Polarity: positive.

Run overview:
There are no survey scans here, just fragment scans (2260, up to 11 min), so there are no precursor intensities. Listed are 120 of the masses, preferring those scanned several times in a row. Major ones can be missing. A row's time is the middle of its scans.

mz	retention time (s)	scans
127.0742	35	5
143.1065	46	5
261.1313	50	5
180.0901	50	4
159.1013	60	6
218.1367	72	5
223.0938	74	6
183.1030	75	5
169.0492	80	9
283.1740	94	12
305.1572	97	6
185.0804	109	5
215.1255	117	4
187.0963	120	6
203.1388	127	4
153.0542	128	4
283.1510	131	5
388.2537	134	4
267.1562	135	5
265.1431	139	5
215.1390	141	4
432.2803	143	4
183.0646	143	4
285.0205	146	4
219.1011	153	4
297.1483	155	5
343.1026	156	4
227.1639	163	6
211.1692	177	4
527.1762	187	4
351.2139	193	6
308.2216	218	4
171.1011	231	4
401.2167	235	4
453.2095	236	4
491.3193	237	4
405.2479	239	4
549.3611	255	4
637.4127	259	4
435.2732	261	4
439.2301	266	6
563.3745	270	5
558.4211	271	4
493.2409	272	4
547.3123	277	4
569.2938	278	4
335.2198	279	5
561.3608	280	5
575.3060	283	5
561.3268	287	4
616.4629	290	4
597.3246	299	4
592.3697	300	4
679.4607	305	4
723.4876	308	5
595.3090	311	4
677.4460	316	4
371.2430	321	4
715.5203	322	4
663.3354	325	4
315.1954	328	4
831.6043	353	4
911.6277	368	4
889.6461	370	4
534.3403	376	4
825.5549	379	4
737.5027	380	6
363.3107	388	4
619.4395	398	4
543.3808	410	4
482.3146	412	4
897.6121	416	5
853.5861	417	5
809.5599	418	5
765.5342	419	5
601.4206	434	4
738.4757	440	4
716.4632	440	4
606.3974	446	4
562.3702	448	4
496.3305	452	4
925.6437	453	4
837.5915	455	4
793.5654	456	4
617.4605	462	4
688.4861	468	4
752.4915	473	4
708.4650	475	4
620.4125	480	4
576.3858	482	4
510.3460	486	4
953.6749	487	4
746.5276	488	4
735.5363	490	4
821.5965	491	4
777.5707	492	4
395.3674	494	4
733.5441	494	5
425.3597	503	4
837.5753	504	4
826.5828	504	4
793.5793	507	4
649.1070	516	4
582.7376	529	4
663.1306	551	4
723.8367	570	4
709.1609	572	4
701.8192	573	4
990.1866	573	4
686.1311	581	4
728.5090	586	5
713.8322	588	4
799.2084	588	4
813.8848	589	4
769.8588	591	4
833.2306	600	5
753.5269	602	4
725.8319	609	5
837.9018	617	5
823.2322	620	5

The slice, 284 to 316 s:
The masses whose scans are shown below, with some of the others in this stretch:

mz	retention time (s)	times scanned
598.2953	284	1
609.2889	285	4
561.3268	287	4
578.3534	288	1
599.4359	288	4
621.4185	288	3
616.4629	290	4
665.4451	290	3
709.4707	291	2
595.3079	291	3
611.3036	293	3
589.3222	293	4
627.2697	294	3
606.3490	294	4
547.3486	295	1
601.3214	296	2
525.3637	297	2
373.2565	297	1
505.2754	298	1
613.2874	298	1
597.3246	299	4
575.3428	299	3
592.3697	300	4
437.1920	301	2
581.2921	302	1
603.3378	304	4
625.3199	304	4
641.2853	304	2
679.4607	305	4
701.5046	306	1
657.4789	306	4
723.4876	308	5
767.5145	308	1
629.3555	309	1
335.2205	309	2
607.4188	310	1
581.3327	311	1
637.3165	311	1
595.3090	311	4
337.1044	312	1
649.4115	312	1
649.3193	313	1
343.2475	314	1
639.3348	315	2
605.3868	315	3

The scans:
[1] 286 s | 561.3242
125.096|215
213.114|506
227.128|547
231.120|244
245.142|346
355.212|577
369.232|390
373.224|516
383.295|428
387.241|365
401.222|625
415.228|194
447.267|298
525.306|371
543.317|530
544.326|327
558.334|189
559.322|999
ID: Best ion formula, uncertain: C28H49O11+.

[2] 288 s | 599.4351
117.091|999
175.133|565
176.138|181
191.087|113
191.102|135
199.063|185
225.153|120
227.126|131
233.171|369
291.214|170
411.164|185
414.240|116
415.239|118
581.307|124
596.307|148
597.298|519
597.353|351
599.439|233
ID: [M+H]+ of C30H62O11; best candidate, uncertain: PPG (10), CC(O)COC(C)COC(C)COC(C)COC(C)COC(C)COC(C)COC(C)COC(C)COC(C)CO.

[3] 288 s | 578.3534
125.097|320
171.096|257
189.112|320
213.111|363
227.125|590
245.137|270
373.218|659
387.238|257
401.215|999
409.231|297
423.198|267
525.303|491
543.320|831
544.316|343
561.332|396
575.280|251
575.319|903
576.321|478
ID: The ion is C28H52NO11+. This scan alone may not settle the call.

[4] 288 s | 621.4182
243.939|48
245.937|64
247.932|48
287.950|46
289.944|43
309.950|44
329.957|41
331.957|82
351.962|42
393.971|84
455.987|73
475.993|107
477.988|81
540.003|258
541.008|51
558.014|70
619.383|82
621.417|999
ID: Elutes with scan 2, and the two masses fit one molecule, C30H62O11, as [M+H]+ there and [M+Na]+ here. The ion is then C30H62NaO11+.

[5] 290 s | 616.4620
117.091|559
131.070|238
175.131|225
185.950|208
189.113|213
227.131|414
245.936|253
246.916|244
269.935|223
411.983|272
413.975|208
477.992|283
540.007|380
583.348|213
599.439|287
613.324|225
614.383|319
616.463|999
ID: Appears at about the same time as scan 2, and together they fit one molecule, C30H62O11, as [M+H]+ there and [M+NH4]+ here. That would make the ion C30H66NO11+.

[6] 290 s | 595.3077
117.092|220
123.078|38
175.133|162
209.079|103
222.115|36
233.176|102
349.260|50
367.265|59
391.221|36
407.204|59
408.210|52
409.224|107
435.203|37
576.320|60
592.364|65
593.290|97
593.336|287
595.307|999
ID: Best ion formula, uncertain: C29H48NaO11+. Another ion of the same compound would help confirm this.

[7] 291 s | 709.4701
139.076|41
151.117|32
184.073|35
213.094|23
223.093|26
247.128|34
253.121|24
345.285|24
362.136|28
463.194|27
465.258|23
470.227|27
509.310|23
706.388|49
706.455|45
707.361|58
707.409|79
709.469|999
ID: Low-mass fragments fit 139.076 C8H11O2+. Formula: undetermined. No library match.

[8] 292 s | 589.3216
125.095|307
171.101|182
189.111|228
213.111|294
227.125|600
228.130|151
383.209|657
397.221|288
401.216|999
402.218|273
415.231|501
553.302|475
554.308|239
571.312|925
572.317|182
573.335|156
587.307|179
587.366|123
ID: Best ion formula, uncertain: C29H49O12+.
Peak assignments: m/z 125.095 C8H13O+; m/z 171.101 C9H15O3+; m/z 189.111 C9H17O4+; m/z 213.111 C11H17O4+; m/z 397.221 C21H33O7+ (loss of C8H16O5); m/z 401.216 C20H33O8+ (loss of C9H16O4); m/z 415.231 C21H35O8+ (loss of C8H14O4); m/z 554.308 C29H46O10+•; m/z 571.312 C29H47O11+ (loss of H2O)

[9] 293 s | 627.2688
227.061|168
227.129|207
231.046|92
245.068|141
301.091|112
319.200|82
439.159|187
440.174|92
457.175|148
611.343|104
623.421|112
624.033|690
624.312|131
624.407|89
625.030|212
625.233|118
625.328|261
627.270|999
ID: Best ion formula, uncertain: C36H39N2O8+. Another ion of the same compound would help confirm this.

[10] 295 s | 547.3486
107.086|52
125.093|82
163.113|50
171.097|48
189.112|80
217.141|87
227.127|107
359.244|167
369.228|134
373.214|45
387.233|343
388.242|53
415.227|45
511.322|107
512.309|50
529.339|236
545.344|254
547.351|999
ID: Losses from the precursor: H2O to 529.339, H2O + NH3 to 512.309. Low-mass fragments fit 107.086 C8H11+. Formula: undetermined. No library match.

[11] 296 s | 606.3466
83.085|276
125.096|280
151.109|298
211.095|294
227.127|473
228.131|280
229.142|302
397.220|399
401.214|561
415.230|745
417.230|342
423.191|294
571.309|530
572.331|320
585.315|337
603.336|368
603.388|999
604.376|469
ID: The ion is C29H52NO12+. This scan alone may not settle the call.

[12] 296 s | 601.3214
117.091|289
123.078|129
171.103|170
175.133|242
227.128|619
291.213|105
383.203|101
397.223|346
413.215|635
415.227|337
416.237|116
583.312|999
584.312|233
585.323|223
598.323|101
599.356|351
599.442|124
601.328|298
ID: The ion is C30H49O12+. This scan alone may not settle the call. Confidence 0.91.
Peak assignments: m/z 117.091 C6H13O2+; m/z 175.133 C9H19O3+; m/z 227.128 C12H19O4+; m/z 397.223 C21H33O7+; m/z 413.215 C21H33O8+ (loss of C9H16O4); m/z 583.312 C30H47O11+ (loss of H2O); m/z 601.328 precursor

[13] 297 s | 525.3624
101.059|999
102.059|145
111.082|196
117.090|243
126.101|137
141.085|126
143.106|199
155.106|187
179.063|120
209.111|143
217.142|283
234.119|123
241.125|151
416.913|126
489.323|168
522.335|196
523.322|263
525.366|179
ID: The ion is C26H53O10+. This scan alone may not settle the call.

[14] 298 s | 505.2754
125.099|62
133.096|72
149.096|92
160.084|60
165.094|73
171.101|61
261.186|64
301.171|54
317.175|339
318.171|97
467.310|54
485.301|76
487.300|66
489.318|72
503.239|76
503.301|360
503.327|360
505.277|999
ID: Best ion formula, uncertain: C26H42NaO8+. This scan alone may not settle the call.

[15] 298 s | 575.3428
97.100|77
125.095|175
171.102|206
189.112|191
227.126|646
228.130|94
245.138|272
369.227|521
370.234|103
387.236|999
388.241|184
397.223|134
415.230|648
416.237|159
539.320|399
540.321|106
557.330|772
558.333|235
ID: Best ion formula, uncertain: C29H51O11+.
Peak assignments: m/z 125.095 C8H13O+; m/z 171.102 C9H15O3+; m/z 189.112 C9H17O4+; m/z 245.138 C12H21O5+; m/z 369.227 C20H33O6+; m/z 370.234 C20H34O6+•; m/z 387.236 C20H35O7+ (loss of C9H16O4); m/z 397.223 C21H33O7+ (loss of C8H18O4); m/z 415.230 C21H35O8+ (loss of C8H16O3); m/z 539.320 C29H47O9+ (loss of 2 H2O); m/z 557.330 C29H49O10+ (loss of H2O)

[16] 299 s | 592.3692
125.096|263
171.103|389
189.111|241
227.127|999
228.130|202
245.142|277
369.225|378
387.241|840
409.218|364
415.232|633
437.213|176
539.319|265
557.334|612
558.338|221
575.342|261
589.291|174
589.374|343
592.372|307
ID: The ion is C29H54NO11+.

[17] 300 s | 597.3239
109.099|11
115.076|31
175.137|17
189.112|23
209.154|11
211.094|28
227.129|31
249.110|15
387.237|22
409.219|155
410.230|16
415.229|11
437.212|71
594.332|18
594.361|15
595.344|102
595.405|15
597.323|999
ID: Best ion formula, uncertain: C29H50NaO11+.
Peak assignments: m/z 115.076 C6H11O2+; m/z 189.112 C9H17O4+; m/z 209.154 C13H21O2+; m/z 211.094 C9H16NaO4+; m/z 249.110 C12H18NaO4+; m/z 387.237 C20H35O7+; m/z 409.219 C20H34NaO7+ (loss of C9H16O4); m/z 410.230 C22H34O7+•; m/z 415.229 C19H36NaO8+ (loss of C10H14O3); m/z 437.212 C21H34NaO8+ (loss of C8H16O3); m/z 597.323 precursor

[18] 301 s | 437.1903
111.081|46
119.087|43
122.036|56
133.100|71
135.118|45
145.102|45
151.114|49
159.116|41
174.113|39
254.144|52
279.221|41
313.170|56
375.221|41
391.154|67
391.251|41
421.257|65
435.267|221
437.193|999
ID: Low-mass fragments fit 174.113 C8H16NO3+, 159.116 C12H15+. Formula: undetermined. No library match.

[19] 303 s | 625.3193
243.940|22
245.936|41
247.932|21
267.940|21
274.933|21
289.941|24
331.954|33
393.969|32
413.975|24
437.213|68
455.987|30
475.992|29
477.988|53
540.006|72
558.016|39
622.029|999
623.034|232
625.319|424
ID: Best ion formula, uncertain: C30H50NaO12+. Another ion of the same compound would help confirm this. Some main peaks are unassigned, so the spectrum may be mixed.

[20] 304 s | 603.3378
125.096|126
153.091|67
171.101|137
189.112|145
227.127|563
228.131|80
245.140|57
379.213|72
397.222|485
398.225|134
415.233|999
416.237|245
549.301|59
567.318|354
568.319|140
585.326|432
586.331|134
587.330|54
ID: Best ion formula, uncertain: C30H51O12+.
Peak assignments: m/z 125.096 C8H13O+; m/z 153.091 C9H13O2+; m/z 171.101 C9H15O3+; m/z 189.112 C9H17O4+; m/z 227.127 C12H19O4+; m/z 397.222 C21H33O7+; m/z 415.233 C21H35O8+ (loss of C9H16O4); m/z 567.318 C30H47O10+ (loss of 2 H2O); m/z 585.326 C30H49O11+ (loss of H2O)

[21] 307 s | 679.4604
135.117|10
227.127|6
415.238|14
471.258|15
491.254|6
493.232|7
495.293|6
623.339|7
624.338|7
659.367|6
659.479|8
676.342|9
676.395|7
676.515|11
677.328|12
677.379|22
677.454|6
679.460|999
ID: The ion is C33H68NaO12+. Another ion of the same compound would help confirm this.

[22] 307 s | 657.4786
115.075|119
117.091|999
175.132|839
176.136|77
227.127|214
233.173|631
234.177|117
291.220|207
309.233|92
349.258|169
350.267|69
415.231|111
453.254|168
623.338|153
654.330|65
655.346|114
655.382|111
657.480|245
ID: [M+H]+ of C33H68O12, probably PPG (11), CC(O)COC(C)COC(C)COC(C)COC(C)COC(C)COC(C)COC(C)COC(C)COC(C)COC(C)CO. Confidence 0.80. Likely class: Organooxygen compounds.
Peak assignments: m/z 115.075 C6H11O2+; m/z 117.091 C6H13O2+; m/z 175.132 C9H19O3+; m/z 227.127 C12H19O4+; m/z 233.173 C12H25O4+; m/z 349.258 C18H37O6+; m/z 657.480 precursor
Structure candidates for C33H68O12 [M+H]+, most likely first: 0.80 PPG (11), CC(O)COC(C)COC(C)COC(C)COC(C)COC(C)COC(C)COC(C)COC(C)COC(C)COC(C)CO; 0.20 none of these

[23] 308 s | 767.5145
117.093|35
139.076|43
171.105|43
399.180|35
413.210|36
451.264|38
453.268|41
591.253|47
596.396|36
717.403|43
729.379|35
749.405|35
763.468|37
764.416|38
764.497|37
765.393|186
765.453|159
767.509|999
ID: Low-mass fragments fit 139.076 C8H11O2+. Formula: undetermined. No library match.

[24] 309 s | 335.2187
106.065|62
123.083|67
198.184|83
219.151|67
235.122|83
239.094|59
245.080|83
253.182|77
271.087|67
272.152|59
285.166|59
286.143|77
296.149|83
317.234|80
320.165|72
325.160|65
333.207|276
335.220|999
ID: Best ion formula, uncertain: C18H32NaO4+. This scan alone may not settle the call.

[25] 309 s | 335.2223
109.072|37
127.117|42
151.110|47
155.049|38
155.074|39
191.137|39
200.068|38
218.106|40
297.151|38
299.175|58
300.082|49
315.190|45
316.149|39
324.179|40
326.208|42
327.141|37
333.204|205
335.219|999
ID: Best ion formula, uncertain: C20H31O4+. This scan alone may not settle the call.

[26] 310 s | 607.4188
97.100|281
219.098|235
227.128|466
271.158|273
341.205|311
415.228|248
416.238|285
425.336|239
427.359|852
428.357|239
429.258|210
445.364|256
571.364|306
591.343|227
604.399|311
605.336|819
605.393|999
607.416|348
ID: Best ion formula, uncertain: C35H59O8+. This scan alone may not settle the call.

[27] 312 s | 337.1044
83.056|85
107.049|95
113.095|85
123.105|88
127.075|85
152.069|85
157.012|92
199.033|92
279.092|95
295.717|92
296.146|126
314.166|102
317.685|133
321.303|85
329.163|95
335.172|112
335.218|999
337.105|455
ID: Best ion formula, uncertain: C18H18NaO5+. This scan alone may not settle the call.

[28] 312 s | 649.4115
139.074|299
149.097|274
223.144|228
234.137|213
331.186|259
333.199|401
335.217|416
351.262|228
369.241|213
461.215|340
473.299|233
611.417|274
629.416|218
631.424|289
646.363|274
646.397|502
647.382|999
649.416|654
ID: Formula: undetermined. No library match.

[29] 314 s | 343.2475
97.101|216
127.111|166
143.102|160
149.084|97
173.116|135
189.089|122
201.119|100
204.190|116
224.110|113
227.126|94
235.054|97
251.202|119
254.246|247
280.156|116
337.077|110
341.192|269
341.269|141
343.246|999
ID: Best ion formula, uncertain: C19H35O5+. This scan alone may not settle the call.

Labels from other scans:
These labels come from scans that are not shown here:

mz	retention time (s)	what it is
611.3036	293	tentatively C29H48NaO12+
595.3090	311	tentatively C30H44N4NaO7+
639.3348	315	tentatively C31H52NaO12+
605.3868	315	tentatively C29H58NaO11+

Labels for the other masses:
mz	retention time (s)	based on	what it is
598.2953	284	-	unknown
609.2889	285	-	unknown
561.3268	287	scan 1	tentatively C28H49O11+
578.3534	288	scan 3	probably C28H52NO11+
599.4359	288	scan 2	tentatively PPG (10), C30H62O11 [M+H]+, usually a lab contaminant
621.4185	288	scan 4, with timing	probably [M+Na]+ of the molecule that gives 599.4359 (tentatively PPG (10)), usually a lab contaminant
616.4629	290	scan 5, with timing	probably [M+NH4]+ of the molecule that gives 599.4359 (tentatively PPG (10)), usually a lab contaminant
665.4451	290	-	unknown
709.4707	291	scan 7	unknown
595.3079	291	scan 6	tentatively C29H48NaO11+
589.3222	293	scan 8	tentatively C29H49O12+
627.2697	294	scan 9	tentatively C36H39N2O8+
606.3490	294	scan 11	probably C29H52NO12+
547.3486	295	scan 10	unknown
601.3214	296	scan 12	probably C30H49O12+
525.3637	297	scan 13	probably C26H53O10+
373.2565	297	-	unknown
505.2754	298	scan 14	tentatively C26H42NaO8+
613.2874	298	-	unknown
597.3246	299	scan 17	tentatively C29H50NaO11+
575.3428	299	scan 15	tentatively C29H51O11+
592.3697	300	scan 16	probably C29H54NO11+
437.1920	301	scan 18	unknown
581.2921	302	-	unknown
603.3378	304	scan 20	tentatively C30H51O12+
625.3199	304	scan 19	tentatively C30H50NaO12+ (the spectrum may be mixed)
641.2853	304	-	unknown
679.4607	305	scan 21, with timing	probably [M+Na]+ of the molecule that gives 657.4789 (likely PPG (11)), usually a lab contaminant
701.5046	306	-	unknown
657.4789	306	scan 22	likely PPG (11), C33H68O12 [M+H]+, usually a lab contaminant
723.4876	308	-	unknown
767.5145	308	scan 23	unknown
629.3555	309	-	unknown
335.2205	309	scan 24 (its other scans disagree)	tentatively C18H32NaO4+
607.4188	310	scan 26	tentatively C35H59O8+
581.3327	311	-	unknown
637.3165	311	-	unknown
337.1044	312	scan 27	tentatively C18H18NaO5+
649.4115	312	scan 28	unknown
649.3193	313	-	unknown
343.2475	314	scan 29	tentatively C19H35O5+

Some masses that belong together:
- At 288 s, 3 masses probably come from one molecule, tentatively PPG (10) (C30H62O11), usually a lab contaminant: 599.4359 [M+H]+, 621.4185 [M+Na]+ and 616.4629 [M+NH4]+.
- At 306 s, 2 masses probably come from one molecule, likely PPG (11) (C33H68O12), usually a lab contaminant: 657.4789 [M+H]+ and 679.4607 [M+Na]+.